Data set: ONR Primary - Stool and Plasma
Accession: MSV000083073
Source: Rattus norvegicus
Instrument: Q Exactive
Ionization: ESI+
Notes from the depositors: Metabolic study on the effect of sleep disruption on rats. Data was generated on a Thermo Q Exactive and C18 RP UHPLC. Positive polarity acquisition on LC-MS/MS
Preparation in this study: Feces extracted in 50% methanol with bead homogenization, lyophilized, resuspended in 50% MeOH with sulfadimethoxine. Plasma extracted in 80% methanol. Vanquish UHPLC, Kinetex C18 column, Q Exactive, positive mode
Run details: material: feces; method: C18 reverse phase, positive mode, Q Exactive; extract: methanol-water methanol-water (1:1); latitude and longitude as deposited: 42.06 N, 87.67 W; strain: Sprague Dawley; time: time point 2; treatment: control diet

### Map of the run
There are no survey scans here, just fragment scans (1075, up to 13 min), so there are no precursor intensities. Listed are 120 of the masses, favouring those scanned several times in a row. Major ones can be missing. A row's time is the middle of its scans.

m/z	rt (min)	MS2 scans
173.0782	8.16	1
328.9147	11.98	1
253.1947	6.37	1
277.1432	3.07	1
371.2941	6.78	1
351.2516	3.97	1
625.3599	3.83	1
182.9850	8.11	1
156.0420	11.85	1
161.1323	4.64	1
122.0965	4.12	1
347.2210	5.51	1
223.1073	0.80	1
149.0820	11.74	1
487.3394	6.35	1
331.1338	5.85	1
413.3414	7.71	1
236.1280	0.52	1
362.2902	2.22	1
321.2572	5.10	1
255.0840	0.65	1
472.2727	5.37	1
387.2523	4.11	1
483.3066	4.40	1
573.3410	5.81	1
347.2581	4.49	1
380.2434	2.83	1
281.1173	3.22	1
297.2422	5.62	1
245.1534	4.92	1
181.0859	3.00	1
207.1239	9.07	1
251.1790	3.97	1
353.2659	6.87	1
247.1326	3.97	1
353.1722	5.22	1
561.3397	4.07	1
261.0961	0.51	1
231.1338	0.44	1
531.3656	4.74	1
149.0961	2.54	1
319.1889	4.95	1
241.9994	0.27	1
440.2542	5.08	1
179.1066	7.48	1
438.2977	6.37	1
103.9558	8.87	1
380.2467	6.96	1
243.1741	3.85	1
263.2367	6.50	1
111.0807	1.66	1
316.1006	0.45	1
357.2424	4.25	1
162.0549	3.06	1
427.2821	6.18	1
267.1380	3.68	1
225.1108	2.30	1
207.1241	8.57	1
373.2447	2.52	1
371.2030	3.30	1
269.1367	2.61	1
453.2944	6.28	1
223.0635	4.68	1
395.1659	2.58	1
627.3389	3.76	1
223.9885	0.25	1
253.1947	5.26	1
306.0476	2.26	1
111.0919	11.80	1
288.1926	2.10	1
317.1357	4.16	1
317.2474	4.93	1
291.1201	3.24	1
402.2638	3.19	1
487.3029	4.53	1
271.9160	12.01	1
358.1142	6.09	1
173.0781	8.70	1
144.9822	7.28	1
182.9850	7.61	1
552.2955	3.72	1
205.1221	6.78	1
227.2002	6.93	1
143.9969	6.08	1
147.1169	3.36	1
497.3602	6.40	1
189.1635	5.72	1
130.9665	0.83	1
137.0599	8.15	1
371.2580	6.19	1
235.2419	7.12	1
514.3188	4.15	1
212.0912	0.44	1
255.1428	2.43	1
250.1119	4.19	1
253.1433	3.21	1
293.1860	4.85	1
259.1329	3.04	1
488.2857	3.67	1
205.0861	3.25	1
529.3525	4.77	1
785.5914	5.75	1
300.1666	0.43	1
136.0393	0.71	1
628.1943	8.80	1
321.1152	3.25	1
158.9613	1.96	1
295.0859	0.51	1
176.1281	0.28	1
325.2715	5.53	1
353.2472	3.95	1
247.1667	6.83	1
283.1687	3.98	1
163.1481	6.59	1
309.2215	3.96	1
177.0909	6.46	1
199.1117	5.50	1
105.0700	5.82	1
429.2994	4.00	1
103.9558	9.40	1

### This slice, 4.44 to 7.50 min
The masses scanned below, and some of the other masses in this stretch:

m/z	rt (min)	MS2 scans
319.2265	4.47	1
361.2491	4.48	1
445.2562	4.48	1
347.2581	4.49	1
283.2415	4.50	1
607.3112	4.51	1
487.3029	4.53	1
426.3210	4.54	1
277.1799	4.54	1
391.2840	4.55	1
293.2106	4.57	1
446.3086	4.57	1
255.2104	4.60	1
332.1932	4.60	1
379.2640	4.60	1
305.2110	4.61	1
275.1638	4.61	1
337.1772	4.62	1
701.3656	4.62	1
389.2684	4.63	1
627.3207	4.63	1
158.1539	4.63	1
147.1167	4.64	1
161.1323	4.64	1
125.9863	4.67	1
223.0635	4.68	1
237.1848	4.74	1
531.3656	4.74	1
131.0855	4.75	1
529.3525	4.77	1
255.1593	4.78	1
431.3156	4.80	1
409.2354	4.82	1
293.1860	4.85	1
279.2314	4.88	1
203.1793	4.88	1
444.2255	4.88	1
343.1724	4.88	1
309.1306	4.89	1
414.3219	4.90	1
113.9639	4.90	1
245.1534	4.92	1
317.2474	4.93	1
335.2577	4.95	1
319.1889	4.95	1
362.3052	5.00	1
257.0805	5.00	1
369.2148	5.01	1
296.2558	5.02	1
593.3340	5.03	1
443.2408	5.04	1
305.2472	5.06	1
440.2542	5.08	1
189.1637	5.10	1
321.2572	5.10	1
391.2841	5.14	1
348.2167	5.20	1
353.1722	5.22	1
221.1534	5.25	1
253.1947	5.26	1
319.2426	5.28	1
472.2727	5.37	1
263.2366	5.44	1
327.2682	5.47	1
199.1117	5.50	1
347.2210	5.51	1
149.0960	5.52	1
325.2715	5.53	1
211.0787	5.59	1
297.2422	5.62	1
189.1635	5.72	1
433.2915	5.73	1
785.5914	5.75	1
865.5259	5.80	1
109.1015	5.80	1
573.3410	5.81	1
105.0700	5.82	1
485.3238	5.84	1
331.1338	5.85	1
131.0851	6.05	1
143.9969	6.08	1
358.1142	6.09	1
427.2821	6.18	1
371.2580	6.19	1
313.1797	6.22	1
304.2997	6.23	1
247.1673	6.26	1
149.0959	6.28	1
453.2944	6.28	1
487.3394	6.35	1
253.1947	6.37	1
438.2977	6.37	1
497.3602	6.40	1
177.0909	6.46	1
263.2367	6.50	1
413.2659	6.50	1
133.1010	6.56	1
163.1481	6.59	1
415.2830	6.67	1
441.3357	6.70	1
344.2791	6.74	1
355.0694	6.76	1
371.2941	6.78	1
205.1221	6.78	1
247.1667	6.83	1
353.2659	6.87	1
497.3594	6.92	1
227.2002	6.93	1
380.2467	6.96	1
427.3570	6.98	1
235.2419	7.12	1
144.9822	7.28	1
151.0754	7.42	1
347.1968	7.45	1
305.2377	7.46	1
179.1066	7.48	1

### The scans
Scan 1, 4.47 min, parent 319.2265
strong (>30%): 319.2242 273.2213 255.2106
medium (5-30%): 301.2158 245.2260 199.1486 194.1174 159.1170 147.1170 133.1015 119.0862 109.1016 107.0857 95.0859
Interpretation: Precursor loses H2O to 301.2158, CH2O2 to 273.2213, CH2O2 + H2O to 255.2106, C2H2O3 to 245.2260. Small ions: 159.1170 C12H15+, 147.1170 C11H15+, 133.1015 C10H13+, 119.0862 C9H11+, 109.1016 C8H13+, 107.0857 C8H11+, 95.0859 C7H11+.

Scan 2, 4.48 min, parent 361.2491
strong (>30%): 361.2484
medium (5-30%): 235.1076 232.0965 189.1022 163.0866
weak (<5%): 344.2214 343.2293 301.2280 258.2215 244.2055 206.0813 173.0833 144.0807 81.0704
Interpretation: Ranked ion formulas (unconfirmed): C21H33N2O3+ 0.69. If right, neutral C21H32N2O3, [M+H]+. Assuming C21H33N2O3+: assigned product ions: 301.2280 C19H29N2O+, 258.2215 C18H28N+, 235.1076 C12H15N2O3+, 232.0965 C13H14NO3+, 206.0813 C11H12NO3+, 189.1022 C11H13N2O+, 163.0866 C9H11N2O+, 144.0807 C10H10N+, 81.0704 C6H9+. Precursor loses C2H4O2 to 301.2280.

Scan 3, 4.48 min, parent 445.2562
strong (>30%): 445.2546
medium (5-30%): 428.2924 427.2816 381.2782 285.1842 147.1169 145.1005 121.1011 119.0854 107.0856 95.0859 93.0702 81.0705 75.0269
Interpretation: Best ion formula, uncertain: C24H38NaO6+. A better scan would help confirm this.
Peaks:
  445.2546 = C24H38NaO6+ (precursor)
  147.1169 = C11H15+
  121.1011 = C9H13+
  119.0854 = C9H11+
  107.0856 = C8H11+
  95.0859 = C7H11+
  93.0702 = C7H9+
  81.0705 = C6H9+

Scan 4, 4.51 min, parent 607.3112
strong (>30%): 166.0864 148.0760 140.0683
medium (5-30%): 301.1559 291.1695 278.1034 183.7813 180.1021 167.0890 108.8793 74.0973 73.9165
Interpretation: Best ion formula, uncertain: C33H43N4O7+. Likely class: Tetrapyrroles and derivatives. A better scan would help confirm this.
Peaks:
  301.1559 = C17H21N2O3+
  278.1034 = C14H16NO5+
  180.1021 = C10H14NO2+
  166.0864 = C9H12NO2+
  148.0760 = C9H10NO+
  74.0973 = C4H12N+

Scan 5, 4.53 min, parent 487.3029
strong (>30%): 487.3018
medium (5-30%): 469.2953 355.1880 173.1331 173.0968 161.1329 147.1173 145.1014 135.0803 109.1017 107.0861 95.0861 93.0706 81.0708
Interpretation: Best ion formula, uncertain: C27H44NaO6+.
Peaks:
  487.3018 = C27H44NaO6+ (precursor)
  355.1880 = C20H28NaO4+
  173.1331 = C13H17+
  173.0968 = C12H13O+
  161.1329 = C12H17+
  147.1173 = C11H15+
  145.1014 = C11H13+
  135.0803 = C9H11O+
  109.1017 = C8H13+
  107.0861 = C8H11+
  95.0861 = C7H11+
  93.0706 = C7H9+
  81.0708 = C6H9+
Candidates for C27H44O6 [M+Na]+, with the chance of each:
  0.26 Ecdysone, CC(C(O)CCC(C)(C)O)C1CCC2(O)C3=CC(=O)C4CC(O)C(O)CC4(C)C3CCC12C
  0.06 Ponasterone A, CC(C)CCC(O)C(C)(O)C1CCC2(O)C3=CC(=O)C4CC(O)C(O)CC4(C)C3CCC12C
  0.04 2-Deoxy-20-hydroxyecdysone, CC(C)(O)CCC(O)C(C)(O)C1CCC2(O)C3=CC(=O)C4CC(O)CCC4(C)C3CCC12C
  0.64 not listed

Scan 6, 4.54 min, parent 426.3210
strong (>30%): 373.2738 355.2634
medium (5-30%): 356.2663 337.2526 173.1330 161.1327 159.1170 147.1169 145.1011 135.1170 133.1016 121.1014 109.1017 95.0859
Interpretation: C24H40O5, [M+NH4]+: cholic acid or an isomer (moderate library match). CC(CCC(=O)O)C1CCC2C3C(O)CC4CC(O)CCC4(C)C3CC(O)C12C.
Peaks:
  373.2738 = C24H37O3+
  355.2634 = C24H35O2+
  337.2526 = C24H33O+
  173.1330 = C13H17+
  161.1327 = C12H17+
  159.1170 = C12H15+
  147.1169 = C11H15+
  145.1011 = C11H13+
  135.1170 = C10H15+
  133.1016 = C10H13+
  121.1014 = C9H13+
  109.1017 = C8H13+
  95.0859 = C7H11+

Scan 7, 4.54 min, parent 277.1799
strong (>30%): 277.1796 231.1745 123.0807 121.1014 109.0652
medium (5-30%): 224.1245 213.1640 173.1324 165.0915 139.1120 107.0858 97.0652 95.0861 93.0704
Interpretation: Tentatively 13-Keto-8(14)-Podocarpen-18-oic acid, CC1(C(=O)O)CCCC2(C)C3CCC(=O)C=C3CCC12 (C17H24O3, [M+H]+).
Peaks:
  277.1796 = C17H25O3+ (precursor)
  231.1745 = C16H23O+
  213.1640 = C16H21+
  173.1324 = C13H17+
  165.0915 = C10H13O2+
  139.1120 = C9H15O+
  123.0807 = C8H11O+
  121.1014 = C9H13+
  109.0652 = C7H9O+
  107.0858 = C8H11+
  97.0652 = C6H9O+
  95.0861 = C7H11+
  93.0704 = C7H9+
Candidates for C17H24O3 [M+H]+, with the chance of each:
  0.59 13-Keto-8(14)-Podocarpen-18-oic acid, CC1(C(=O)O)CCCC2(C)C3CCC(=O)C=C3CCC12
  0.41 not listed

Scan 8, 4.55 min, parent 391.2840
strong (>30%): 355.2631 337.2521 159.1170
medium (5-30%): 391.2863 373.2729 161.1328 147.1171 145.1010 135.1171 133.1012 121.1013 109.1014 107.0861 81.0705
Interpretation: Elutes with scan 6, and together they fit one molecule, C24H40O5, as [M+NH4]+ there and [M+H-H2O]+ here. The ion is then C24H39O4+.
Peaks:
  391.2863 = C24H39O4+ (precursor)
  355.2631 = C24H35O2+
  161.1328 = C12H17+
  159.1170 = C12H15+
  147.1171 = C11H15+
  145.1010 = C11H13+
  135.1171 = C10H15+
  133.1012 = C10H13+
  121.1013 = C9H13+
  109.1014 = C8H13+
  107.0861 = C8H11+
  81.0705 = C6H9+
Candidates for C24H38O4 [M+H]+, with the chance of each:
  0.09 CC(CCC(=O)O)C1CCC2C3CC(=O)C4CC(O)CCC4(C)C3CCC12C
  0.05 3beta,7beta-Dihydroxychol-5-en-24-oic Acid, CC(CCC(=O)O)C1CCC2C3C(O)C=C4CC(O)CCC4(C)C3CCC12C
  0.86 not listed

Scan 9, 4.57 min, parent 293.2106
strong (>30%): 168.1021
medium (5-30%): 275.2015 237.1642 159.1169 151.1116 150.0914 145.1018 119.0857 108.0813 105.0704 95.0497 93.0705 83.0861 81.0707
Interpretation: Composition C18H29O3+; not identified further. Some main peaks are unassigned, so the spectrum may be mixed.

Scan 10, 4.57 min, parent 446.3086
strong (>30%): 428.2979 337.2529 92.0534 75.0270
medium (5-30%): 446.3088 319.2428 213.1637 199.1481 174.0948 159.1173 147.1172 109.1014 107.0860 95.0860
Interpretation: Best ion formula, uncertain: C27H44NO2S+.
Peaks:
  446.3088 = C27H44NO2S+ (precursor)
  428.2979 = C27H42NOS+
  337.2529 = C24H33O+
  319.2428 = C24H31+
  213.1637 = C16H21+
  199.1481 = C15H19+
  174.0948 = C8H16NOS+
  159.1173 = C12H15+
  147.1172 = C11H15+
  109.1014 = C8H13+
  107.0860 = C8H11+
  95.0860 = C7H11+
  92.0534 = C3H10NS+
  75.0270 = C3H7S+
Candidates, with the chance of each:
  0.17 CSCCNC(=O)CCC(C)C1CCC2C3C(O)C(O)C4CC(O)CCC4(C)C3CCC12C as [M+H-2H2O]+
  0.06 CSCCNC(=O)CCC(C)C1CCC2C3C(O)CC4CC(=O)CCC4(C)C3CCC12C as [M+H-H2O]+ (in silico)
  0.77 not listed

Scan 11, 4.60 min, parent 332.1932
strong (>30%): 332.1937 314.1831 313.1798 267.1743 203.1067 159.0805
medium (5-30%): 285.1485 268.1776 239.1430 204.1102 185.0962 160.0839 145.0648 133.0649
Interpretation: Tentatively 15-Hydroxy-7-oxodehydroabietic acid, CC(C)(O)c1ccc2c(c1)C(=O)CC1C(C)(C(=O)O)CCCC21C or a related isomer (C20H26O4, [M+H]+). What was isolated is the M+1 isotope of that ion.

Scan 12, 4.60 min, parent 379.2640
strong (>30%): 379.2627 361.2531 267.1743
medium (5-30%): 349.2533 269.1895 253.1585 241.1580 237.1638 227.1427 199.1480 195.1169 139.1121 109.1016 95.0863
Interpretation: Precursor loses CH2O to 349.2533. Small ions: 139.1121 C9H15O+, 109.1016 C8H13+.

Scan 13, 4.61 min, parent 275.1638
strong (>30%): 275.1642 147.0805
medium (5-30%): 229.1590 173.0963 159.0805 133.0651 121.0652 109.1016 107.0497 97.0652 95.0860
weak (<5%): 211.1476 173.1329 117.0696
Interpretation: Tentatively Podocarpic acid, CC1(C(=O)O)CCCC2(C)c3cc(O)ccc3CCC12 or a related isomer (C17H22O3, [M+H]+).
Peaks:
  275.1642 = C17H23O3+ (precursor)
  229.1590 = C16H21O+
  211.1476 = C16H19+
  173.1329 = C13H17+
  173.0963 = C12H13O+
  159.0805 = C11H11O+
  147.0805 = C10H11O+
  133.0651 = C9H9O+
  121.0652 = C8H9O+
  117.0696 = C9H9+
  109.1016 = C8H13+
  107.0497 = C7H7O+
  97.0652 = C6H9O+
  95.0860 = C7H11+
Candidates for C17H22O3 [M+H]+, with the chance of each:
  0.41 Podocarpic acid, CC1(C(=O)O)CCCC2(C)c3cc(O)ccc3CCC12
  0.16 13-Hydroxy-8,11,13-podocarpatrien-18-oic acid, CC1(C(=O)O)CCCC2(C)c3ccc(O)cc3CCC12
  0.43 not listed

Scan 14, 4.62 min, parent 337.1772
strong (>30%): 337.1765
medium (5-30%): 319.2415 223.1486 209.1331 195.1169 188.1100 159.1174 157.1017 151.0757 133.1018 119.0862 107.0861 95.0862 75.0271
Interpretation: C20H26NaO3+; most likely C20H26O3 as [M+Na]+. No structure assigned. A better scan would help confirm this.
Peaks:
  337.1765 = C20H26NaO3+ (precursor)
  223.1486 = C17H19+
  209.1331 = C16H17+
  195.1169 = C15H15+
  159.1174 = C12H15+
  157.1017 = C12H13+
  151.0757 = C9H11O2+
  133.1018 = C10H13+
  119.0862 = C9H11+
  107.0861 = C8H11+
  95.0862 = C7H11+
Candidates for C20H26O3 [M+Na]+, with the chance of each:
  0.29 4-Oxoretinoic acid, CC(C=CC1=C(C)C(=O)CCC1(C)C)=CC=CC(C)=CC(=O)O
  0.06 CC1CC(=O)CC2=CCC3C4CCC(=O)C4(C)CCC3C21C=O
  0.65 not listed

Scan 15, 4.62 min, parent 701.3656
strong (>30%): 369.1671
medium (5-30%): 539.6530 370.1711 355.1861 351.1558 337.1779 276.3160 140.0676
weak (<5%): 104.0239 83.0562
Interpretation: Best ion formula, uncertain: C40H54NaO9+.
Peaks:
  369.1671 = C20H26NaO5+
  337.1779 = C20H26NaO3+

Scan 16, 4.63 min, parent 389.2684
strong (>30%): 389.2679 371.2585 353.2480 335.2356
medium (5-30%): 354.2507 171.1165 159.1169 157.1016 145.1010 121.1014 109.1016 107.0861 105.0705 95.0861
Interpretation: C24H37O4+; most likely C24H40O6 as [M+H-2H2O]+. No structure assigned.
Peaks:
  389.2679 = C24H37O4+ (precursor)
  371.2585 = C24H35O3+
  353.2480 = C24H33O2+
  171.1165 = C13H15+
  159.1169 = C12H15+
  157.1016 = C12H13+
  145.1010 = C11H13+
  121.1014 = C9H13+
  109.1016 = C8H13+
  107.0861 = C8H11+
  105.0705 = C8H9+
  95.0861 = C7H11+
Candidates, with the chance of each:
  0.11 3beta,7alpha,12alpha-Trihydroxychol-5-en-24-oic Acid, CC(CCC(=O)O)C1CCC2C3C(O)C=C4CC(O)CCC4(C)C3CC(O)C12C as [M+H-H2O]+
  0.05 CC(CCC(=O)O)C1CCC2C3C(O)C(O)C4CC(O)CCC4(C)C3CC(O)C12C as [M+H-2H2O]+
  0.04 CC(CCC(=O)O)C1CCC2C3C(=O)C(O)C4CC(O)CCC4(C)C3CCC12C as [M+H-H2O]+
  0.80 not listed

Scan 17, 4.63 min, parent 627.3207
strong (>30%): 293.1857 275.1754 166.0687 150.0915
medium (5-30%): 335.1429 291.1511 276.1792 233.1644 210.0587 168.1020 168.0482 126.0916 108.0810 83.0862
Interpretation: Best ion formula, uncertain: C33H47N4O6S+.
Peaks:
  293.1857 = C16H25N2O3+
  275.1754 = C16H23N2O2+
  233.1644 = C14H21N2O+
  210.0587 = C10H12NO2S+
  168.1020 = C9H14NO2+
  168.0482 = C8H10NOS+
  166.0687 = C9H12NS+
  150.0915 = C9H12NO+
  126.0916 = C7H12NO+
  108.0810 = C7H10N+
  83.0862 = C6H11+

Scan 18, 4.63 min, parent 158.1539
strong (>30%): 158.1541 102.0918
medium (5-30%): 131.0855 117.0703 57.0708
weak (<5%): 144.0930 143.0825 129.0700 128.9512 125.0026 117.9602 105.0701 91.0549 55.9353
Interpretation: C9H20NO+; most likely C9H19NO as [M+H]+. No structure assigned. A better scan would help confirm this.
Peaks:
  158.1541 = C9H20NO+ (precursor)
  102.0918 = C5H12NO+
  57.0708 = C4H9+

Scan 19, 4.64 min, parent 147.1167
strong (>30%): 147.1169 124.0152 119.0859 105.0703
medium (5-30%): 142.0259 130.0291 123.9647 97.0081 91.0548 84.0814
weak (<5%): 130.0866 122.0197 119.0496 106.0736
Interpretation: Composition C11H15+; not identified further. A better scan would help confirm this.

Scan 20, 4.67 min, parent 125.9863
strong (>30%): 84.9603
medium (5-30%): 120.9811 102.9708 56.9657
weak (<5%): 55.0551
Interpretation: Probably not a sample metabolite as such: calcium adduct ion, CaC3H4NO2+.

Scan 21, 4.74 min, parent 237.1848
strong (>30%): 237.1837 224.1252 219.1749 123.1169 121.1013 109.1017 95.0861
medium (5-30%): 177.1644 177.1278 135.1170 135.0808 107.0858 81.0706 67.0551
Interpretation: Ranked ion formulas (unconfirmed): C15H25O2+ 0.95. Assuming C15H25O2+: assigned product ions: 219.1749 C15H23O+, 177.1644 C13H21+, 177.1278 C12H17O+, 135.1170 C10H15+, 135.0808 C9H11O+, 123.1169 C9H15+, 121.1013 C9H13+, 109.1017 C8H13+, 107.0858 C8H11+, 95.0861 C7H11+, 81.0706 C6H9+, 67.0551 C5H7+. Precursor loses H2O to 219.1749, C2H4O2 to 177.1644.

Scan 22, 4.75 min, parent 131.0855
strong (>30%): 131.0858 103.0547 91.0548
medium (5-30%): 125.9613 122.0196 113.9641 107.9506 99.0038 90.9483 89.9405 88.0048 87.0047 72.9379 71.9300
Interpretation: Precursor loses C2H4 to 103.0547. Small ions: 103.0547 C8H7+, 91.0548 C7H7+. Possible markers: 91.0548 (benzyl or tropylium).

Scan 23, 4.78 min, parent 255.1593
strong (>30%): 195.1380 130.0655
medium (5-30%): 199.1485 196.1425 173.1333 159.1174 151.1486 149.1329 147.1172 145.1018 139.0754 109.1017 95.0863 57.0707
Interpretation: C14H23O4+; most likely C14H22O4 as [M+H]+. No structure assigned. A better scan would help confirm this.
Peaks:
  195.1380 = C12H19O2+
  173.1333 = C13H17+
  159.1174 = C12H15+
  151.1486 = C11H19+
  149.1329 = C11H17+
  147.1172 = C11H15+
  145.1018 = C11H13+
  139.0754 = C8H11O2+
  109.1017 = C8H13+
  95.0863 = C7H11+
  57.0707 = C4H9+

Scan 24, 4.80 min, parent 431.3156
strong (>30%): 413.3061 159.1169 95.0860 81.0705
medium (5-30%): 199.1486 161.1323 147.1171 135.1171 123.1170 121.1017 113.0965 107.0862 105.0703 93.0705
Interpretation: Likely CC(CCCC(CO)C(=O)O)C1CCC2C3C(O)CC4CC(O)CCC4(C)C3CC(O)C12C or a close isomer (C27H46O6, [M+H-2H2O]+).
Peaks:
  413.3061 = C27H41O3+
  199.1486 = C15H19+
  161.1323 = C12H17+
  159.1169 = C12H15+
  147.1171 = C11H15+
  135.1171 = C10H15+
  123.1170 = C9H15+
  121.1017 = C9H13+
  113.0965 = C7H13O+
  107.0862 = C8H11+
  105.0703 = C8H9+
  95.0860 = C7H11+
  93.0705 = C7H9+
  81.0705 = C6H9+
Candidates for C27H46O6 [M+H-2H2O]+, with the chance of each:
  0.31 CC(CCCC(CO)C(=O)O)C1CCC2C3C(O)CC4CC(O)CCC4(C)C3CC(O)C12C
  0.07 CC(CCC(O)C(C)C(=O)O)C1CCC2C3C(O)CC4CC(O)CCC4(C)C3CC(O)C12C
  0.04 CC(CC(O)CC(C)C1CCC2C3C(O)CC4CC(O)CCC4(C)C3CC(O)C12C)C(=O)O
  0.58 not listed

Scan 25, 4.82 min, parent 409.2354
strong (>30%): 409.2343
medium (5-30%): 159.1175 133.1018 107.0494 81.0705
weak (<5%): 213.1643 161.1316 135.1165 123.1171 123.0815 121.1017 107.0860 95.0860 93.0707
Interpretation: Best ion formula, uncertain: C24H34NaO4+. A better scan would help confirm this.
Peaks:
  409.2343 = C24H34NaO4+ (precursor)
  213.1643 = C16H21+
  159.1175 = C12H15+
  135.1165 = C10H15+
  133.1018 = C10H13+
  123.1171 = C9H15+
  123.0815 = C8H11O+
  121.1017 = C9H13+
  107.0860 = C8H11+
  107.0494 = C7H7O+
  95.0860 = C7H11+
  93.0707 = C7H9+
  81.0705 = C6H9+

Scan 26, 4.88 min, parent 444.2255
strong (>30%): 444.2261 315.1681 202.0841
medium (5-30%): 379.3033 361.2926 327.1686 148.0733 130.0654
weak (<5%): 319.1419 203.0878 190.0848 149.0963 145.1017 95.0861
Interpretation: Best ion formula, uncertain: C25H31N3NaO3+.
Peaks:
  444.2261 = C25H31N3NaO3+ (precursor)
  327.1686 = C17H24N2NaO3+
  319.1419 = C18H20N2NaO2+
  315.1681 = C16H24N2NaO3+
  202.0841 = C10H13NNaO2+
  190.0848 = C9H13NNaO2+
  148.0733 = C7H11NNaO+
  130.0654 = C9H8N+
  95.0861 = C7H11+

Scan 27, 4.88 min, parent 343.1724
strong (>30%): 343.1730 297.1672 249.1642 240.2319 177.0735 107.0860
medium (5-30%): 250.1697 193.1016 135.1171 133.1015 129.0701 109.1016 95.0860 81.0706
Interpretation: Best ion formula, uncertain: C21H27O2S+.
Peaks:
  343.1730 = C21H27O2S+ (precursor)
  297.1672 = C20H25S+
  249.1642 = C19H21+
  193.1016 = C15H13+
  177.0735 = C11H13S+
  135.1171 = C10H15+
  133.1015 = C10H13+
  129.0701 = C10H9+
  109.1016 = C8H13+
  107.0860 = C8H11+
  95.0860 = C7H11+
  81.0706 = C6H9+

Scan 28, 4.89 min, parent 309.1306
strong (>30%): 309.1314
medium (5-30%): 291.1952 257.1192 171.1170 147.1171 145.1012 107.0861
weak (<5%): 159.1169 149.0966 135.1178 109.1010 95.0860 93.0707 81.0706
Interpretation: Best ion formula, uncertain: C12H17N6O4+. The call may need more than this one scan.
Peaks:
  309.1314 = C12H17N6O4+ (precursor)
  109.1010 = C8H13+
  107.0861 = C8H11+
  95.0860 = C7H11+
  93.0707 = C7H9+
  81.0706 = C6H9+
Candidates for C12H16N6O4 [M+H]+, with the chance of each:
  0.19 CNC(=O)C1OC(n2cnc3c(NC)ncnc32)C(O)C1O
  0.81 not listed

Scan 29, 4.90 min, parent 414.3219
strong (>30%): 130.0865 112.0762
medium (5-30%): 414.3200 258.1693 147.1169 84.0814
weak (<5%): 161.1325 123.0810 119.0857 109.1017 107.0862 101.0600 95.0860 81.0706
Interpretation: Best ion formula, uncertain: C23H44NO5+. A better scan would help confirm this.
Peaks:
  414.3200 = C23H44NO5+ (precursor)
  147.1169 = C11H15+
  130.0865 = C6H12NO2+
  119.0857 = C9H11+
  112.0762 = C6H10NO+
  109.1017 = C8H13+
  101.0600 = C5H9O2+
  84.0814 = C5H10N+

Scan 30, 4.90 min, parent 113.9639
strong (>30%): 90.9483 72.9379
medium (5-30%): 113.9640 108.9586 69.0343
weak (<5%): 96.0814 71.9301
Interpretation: Probably not a sample metabolite as such: iron adduct ion, FeC2H4NO+.

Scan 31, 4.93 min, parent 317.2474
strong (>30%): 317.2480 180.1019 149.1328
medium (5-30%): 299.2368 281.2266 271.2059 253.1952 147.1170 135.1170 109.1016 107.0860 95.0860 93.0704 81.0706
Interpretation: Composition C21H33O2+; not identified further.
Peaks:
  317.2480 = C21H33O2+ (precursor)
  299.2368 = C21H31O+
  281.2266 = C21H29+
  271.2059 = C19H27O+
  253.1952 = C19H25+
  149.1328 = C11H17+
  147.1170 = C11H15+
  135.1170 = C10H15+
  109.1016 = C8H13+
  107.0860 = C8H11+
  95.0860 = C7H11+
  93.0704 = C7H9+
  81.0706 = C6H9+

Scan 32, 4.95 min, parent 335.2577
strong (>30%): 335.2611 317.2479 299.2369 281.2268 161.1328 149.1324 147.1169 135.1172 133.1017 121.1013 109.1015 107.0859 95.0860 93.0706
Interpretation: Tentative: 11-Keto-pregnanediol (C21H34O3, [M+H]+), CC(O)C1CCC2C3CCC4CC(O)CCC4(C)C3C(=O)CC12C, or a close isomer.
Peaks:
  335.2611 = C21H35O3+ (precursor)
  317.2479 = C21H33O2+
  299.2369 = C21H31O+
  281.2268 = C21H29+
  161.1328 = C12H17+
  149.1324 = C11H17+
  147.1169 = C11H15+
  135.1172 = C10H15+
  133.1017 = C10H13+
  121.1013 = C9H13+
  109.1015 = C8H13+
  107.0859 = C8H11+
  95.0860 = C7H11+

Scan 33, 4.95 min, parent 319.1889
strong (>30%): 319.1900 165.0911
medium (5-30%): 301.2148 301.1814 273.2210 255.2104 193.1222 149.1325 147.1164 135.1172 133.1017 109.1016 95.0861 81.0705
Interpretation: Best ion formula, uncertain: C19H27O4+. A better scan would help confirm this.
Peaks:
  319.1900 = C19H27O4+ (precursor)
  301.1814 = C19H25O3+
  193.1222 = C12H17O2+
  165.0911 = C10H13O2+
  149.1325 = C11H17+
  147.1164 = C11H15+
  135.1172 = C10H15+
  133.1017 = C10H13+
  109.1016 = C8H13+
  95.0861 = C7H11+
  81.0705 = C6H9+

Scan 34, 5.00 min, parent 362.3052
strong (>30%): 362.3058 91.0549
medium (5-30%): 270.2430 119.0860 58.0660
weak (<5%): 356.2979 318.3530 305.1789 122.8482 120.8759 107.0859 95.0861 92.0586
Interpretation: Tentatively C[N+](C)(CCCCCCCCCCCCCC(=O)O)Cc1ccccc1 or a related isomer (C23H40NO2, [M]+).
Peaks:
  362.3058 = C23H40NO2+ (precursor)
  270.2430 = C16H32NO2+
  119.0860 = C9H11+
  91.0549 = C7H7+
  58.0660 = C3H8N+

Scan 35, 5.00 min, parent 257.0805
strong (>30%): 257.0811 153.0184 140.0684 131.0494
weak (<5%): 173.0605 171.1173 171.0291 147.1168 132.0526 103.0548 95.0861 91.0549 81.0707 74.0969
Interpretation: Composition C15H13O4+; not identified further.
Peaks:
  257.0811 = C15H13O4+ (precursor)
  173.0605 = C11H9O2+
  153.0184 = C7H5O4+
  131.0494 = C9H7O+
  103.0548 = C8H7+

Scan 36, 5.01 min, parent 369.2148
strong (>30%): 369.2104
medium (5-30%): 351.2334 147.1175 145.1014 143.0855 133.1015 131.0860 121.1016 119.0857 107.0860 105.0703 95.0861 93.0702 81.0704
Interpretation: Small ions: 147.1175 C11H15+, 145.1014 C11H13+, 143.0855 C11H11+, 133.1015 C10H13+, 131.0860 C10H11+, 121.1016 C9H13+, 119.0857 C9H11+, 107.0860 C8H11+, 105.0703 C8H9+, 95.0861 C7H11+, 93.0702 C7H9+, 81.0704 C6H9+.

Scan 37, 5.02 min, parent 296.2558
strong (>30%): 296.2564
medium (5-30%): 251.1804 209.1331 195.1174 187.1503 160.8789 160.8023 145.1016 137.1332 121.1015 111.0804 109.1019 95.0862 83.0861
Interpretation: Composition C16H35NNaO2+; not identified further. This ion alone may not settle the call.

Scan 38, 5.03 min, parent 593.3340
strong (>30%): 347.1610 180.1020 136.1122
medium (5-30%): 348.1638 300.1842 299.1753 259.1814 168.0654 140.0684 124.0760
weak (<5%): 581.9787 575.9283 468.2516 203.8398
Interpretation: Tentatively Urobilinogen, CCC1=C(C)C(Cc2[nH]c(Cc3[nH]c(CC4NC(=O)C(C)=C4CC)c(C)c3CCC(=O)O)c(CCC(=O)O)c2C)NC1=O (C33H44N4O6, [M+H]+).
Peaks:
  347.1610 = C18H23N2O5+
  299.1753 = C18H23N2O2+
  259.1814 = C16H23N2O+
  180.1020 = C10H14NO2+
  168.0654 = C8H10NO3+
  136.1122 = C9H14N+
  124.0760 = C7H10NO+
Candidates for C33H44N4O6 [M+H]+, with the chance of each:
  0.60 Urobilinogen, CCC1=C(C)C(Cc2[nH]c(Cc3[nH]c(CC4NC(=O)C(C)=C4CC)c(C)c3CCC(=O)O)c(CCC(=O)O)c2C)NC1=O
  0.08 CCC1=C(C)C(Cc2[nH]c(Cc3[nH]c(CC4NC(=O)C(CC)=C4C)c(C)c3CCC(=O)O)c(CCC(=O)O)c2C)NC1=O
  0.32 not listed

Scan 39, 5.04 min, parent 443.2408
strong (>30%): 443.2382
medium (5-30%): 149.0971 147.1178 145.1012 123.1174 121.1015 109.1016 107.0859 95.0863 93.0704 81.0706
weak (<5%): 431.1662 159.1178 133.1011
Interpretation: Small ions: 145.1012 C11H13+, 133.1011 C10H13+, 123.1174 C9H15+, 121.1015 C9H13+, 109.1016 C8H13+, 107.0859 C8H11+, 93.0704 C7H9+.

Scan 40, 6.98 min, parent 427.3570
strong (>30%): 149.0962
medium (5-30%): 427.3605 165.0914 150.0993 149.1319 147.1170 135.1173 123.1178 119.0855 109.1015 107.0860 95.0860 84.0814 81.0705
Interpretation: Small ions: 165.0914 C10H13O2+, 149.0962 C10H13O+, 147.1170 C11H15+, 135.1173 C10H15+, 119.0855 C9H11+, 109.1015 C8H13+, 107.0860 C8H11+, 95.0860 C7H11+, 84.0814 C5H10N+, 81.0705 C6H9+.

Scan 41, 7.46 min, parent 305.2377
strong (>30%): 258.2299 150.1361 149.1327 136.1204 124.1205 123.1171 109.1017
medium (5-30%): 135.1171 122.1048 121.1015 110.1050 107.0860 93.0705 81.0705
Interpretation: Small ions: 93.0705 C7H9+, 81.0705 C6H9+.

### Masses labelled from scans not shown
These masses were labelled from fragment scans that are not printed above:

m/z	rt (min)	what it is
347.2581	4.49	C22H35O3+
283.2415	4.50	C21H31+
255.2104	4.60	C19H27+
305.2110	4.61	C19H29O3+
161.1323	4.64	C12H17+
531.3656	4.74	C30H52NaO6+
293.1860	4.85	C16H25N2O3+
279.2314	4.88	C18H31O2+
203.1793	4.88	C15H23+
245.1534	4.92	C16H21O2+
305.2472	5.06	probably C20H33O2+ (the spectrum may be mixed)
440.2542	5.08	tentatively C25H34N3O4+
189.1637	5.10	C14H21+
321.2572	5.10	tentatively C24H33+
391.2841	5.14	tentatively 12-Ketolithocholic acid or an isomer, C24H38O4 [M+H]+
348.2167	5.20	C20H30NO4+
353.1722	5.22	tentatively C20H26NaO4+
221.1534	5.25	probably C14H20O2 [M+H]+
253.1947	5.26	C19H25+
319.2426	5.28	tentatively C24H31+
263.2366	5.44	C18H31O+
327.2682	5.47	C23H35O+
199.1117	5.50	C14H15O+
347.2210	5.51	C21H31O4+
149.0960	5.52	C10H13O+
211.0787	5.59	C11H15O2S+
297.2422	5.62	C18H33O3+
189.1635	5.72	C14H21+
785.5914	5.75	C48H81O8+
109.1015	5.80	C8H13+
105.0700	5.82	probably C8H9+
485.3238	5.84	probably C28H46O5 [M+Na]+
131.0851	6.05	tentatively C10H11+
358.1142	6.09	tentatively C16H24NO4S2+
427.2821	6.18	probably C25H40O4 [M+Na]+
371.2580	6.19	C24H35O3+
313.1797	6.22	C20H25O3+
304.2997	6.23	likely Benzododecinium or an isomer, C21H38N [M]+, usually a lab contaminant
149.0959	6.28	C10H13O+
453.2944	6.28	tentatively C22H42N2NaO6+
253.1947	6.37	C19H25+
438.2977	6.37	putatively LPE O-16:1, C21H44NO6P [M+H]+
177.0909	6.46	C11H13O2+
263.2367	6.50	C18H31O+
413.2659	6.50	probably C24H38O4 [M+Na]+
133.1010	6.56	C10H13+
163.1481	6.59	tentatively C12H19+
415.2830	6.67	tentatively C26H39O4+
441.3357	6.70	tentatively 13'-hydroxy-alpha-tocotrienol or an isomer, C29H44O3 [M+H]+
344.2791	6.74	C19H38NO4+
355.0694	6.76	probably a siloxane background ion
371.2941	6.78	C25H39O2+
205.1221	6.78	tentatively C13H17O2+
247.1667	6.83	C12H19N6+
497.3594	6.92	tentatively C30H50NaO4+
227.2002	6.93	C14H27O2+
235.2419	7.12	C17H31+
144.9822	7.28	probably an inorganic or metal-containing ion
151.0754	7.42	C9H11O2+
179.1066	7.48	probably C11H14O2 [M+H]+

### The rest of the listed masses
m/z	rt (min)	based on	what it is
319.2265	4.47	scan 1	unassigned
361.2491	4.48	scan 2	unassigned
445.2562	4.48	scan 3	tentatively C24H38NaO6+
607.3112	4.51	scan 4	tentatively C33H43N4O7+
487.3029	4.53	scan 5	tentatively C27H44NaO6+
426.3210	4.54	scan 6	tentatively cholic acid or an isomer, C24H40O5 [M+NH4]+
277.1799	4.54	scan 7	tentatively 13-Keto-8(14)-Podocarpen-18-oic acid, C17H24O3 [M+H]+
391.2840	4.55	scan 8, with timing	probably [M+H-H2O]+ of the molecule that gives 426.3210 (tentatively cholic acid or an isomer)
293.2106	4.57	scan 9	probably C18H29O3+ (the spectrum may be mixed)
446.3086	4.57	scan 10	tentatively C27H44NO2S+
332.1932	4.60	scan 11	perhaps an isotope peak of C20H27O4+
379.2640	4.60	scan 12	unassigned
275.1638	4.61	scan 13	tentatively Podocarpic acid or an isomer, C17H22O3 [M+H]+
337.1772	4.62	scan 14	probably C20H26O3 [M+Na]+
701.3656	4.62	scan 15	tentatively C40H54NaO9+
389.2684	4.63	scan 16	probably C24H40O6 [M+H-2H2O]+
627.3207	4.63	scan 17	tentatively C33H47N4O6S+
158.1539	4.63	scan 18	probably C9H19NO [M+H]+
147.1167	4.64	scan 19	probably C11H15+
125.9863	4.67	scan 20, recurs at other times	probably a calcium adduct ion (perhaps background, or a peak's tail)
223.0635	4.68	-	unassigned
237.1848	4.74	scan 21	unassigned
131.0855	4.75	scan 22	unassigned
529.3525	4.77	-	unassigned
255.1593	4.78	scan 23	probably C14H22O4 [M+H]+
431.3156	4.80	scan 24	likely CC(CCCC(CO)C(=O)O)C1CCC2C3C(O)CC4CC(O)CCC4(C)C3CC(O)C12C or an isomer, C27H46O6 [M+H-2H2O]+
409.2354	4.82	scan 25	tentatively C24H34NaO4+
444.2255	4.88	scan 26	tentatively C25H31N3NaO3+
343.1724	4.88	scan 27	tentatively C21H27O2S+
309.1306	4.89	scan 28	tentatively C12H17N6O4+
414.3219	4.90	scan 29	tentatively C23H44NO5+
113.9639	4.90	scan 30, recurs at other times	probably an iron adduct ion (perhaps background, or a peak's tail)
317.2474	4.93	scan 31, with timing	probably [M+H-H2O]+ of the molecule that gives 335.2577 (tentatively 11-Keto-pregnanediol or an isomer)
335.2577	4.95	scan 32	tentatively 11-Keto-pregnanediol or an isomer, C21H34O3 [M+H]+
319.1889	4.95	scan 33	tentatively C19H27O4+
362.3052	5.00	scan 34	tentatively C[N+](C)(CCCCCCCCCCCCCC(=O)O)Cc1ccccc1 or an isomer, C23H40NO2 [M]+
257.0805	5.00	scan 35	C15H13O4+
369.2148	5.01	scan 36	unassigned
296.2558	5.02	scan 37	probably C16H35NNaO2+
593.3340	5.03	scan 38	tentatively Urobilinogen, C33H44N4O6 [M+H]+
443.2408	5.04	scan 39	unassigned
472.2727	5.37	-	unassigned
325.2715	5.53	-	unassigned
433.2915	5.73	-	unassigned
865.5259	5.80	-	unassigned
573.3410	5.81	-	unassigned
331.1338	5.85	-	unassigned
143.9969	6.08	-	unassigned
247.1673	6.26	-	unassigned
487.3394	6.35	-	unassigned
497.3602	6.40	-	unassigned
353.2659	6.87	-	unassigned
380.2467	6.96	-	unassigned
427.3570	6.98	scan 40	unassigned
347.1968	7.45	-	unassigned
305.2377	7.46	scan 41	unassigned

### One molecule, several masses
- At 4.54 min, 2 masses probably come from one molecule, tentatively cholic acid or an isomer (C24H40O5): 426.3210 [M+NH4]+ and 391.2840 [M+H-H2O]+.
- At 4.95 min, 2 masses probably come from one molecule, tentatively 11-Keto-pregnanediol or an isomer (C21H34O3): 335.2577 [M+H]+ and 317.2474 [M+H-H2O]+.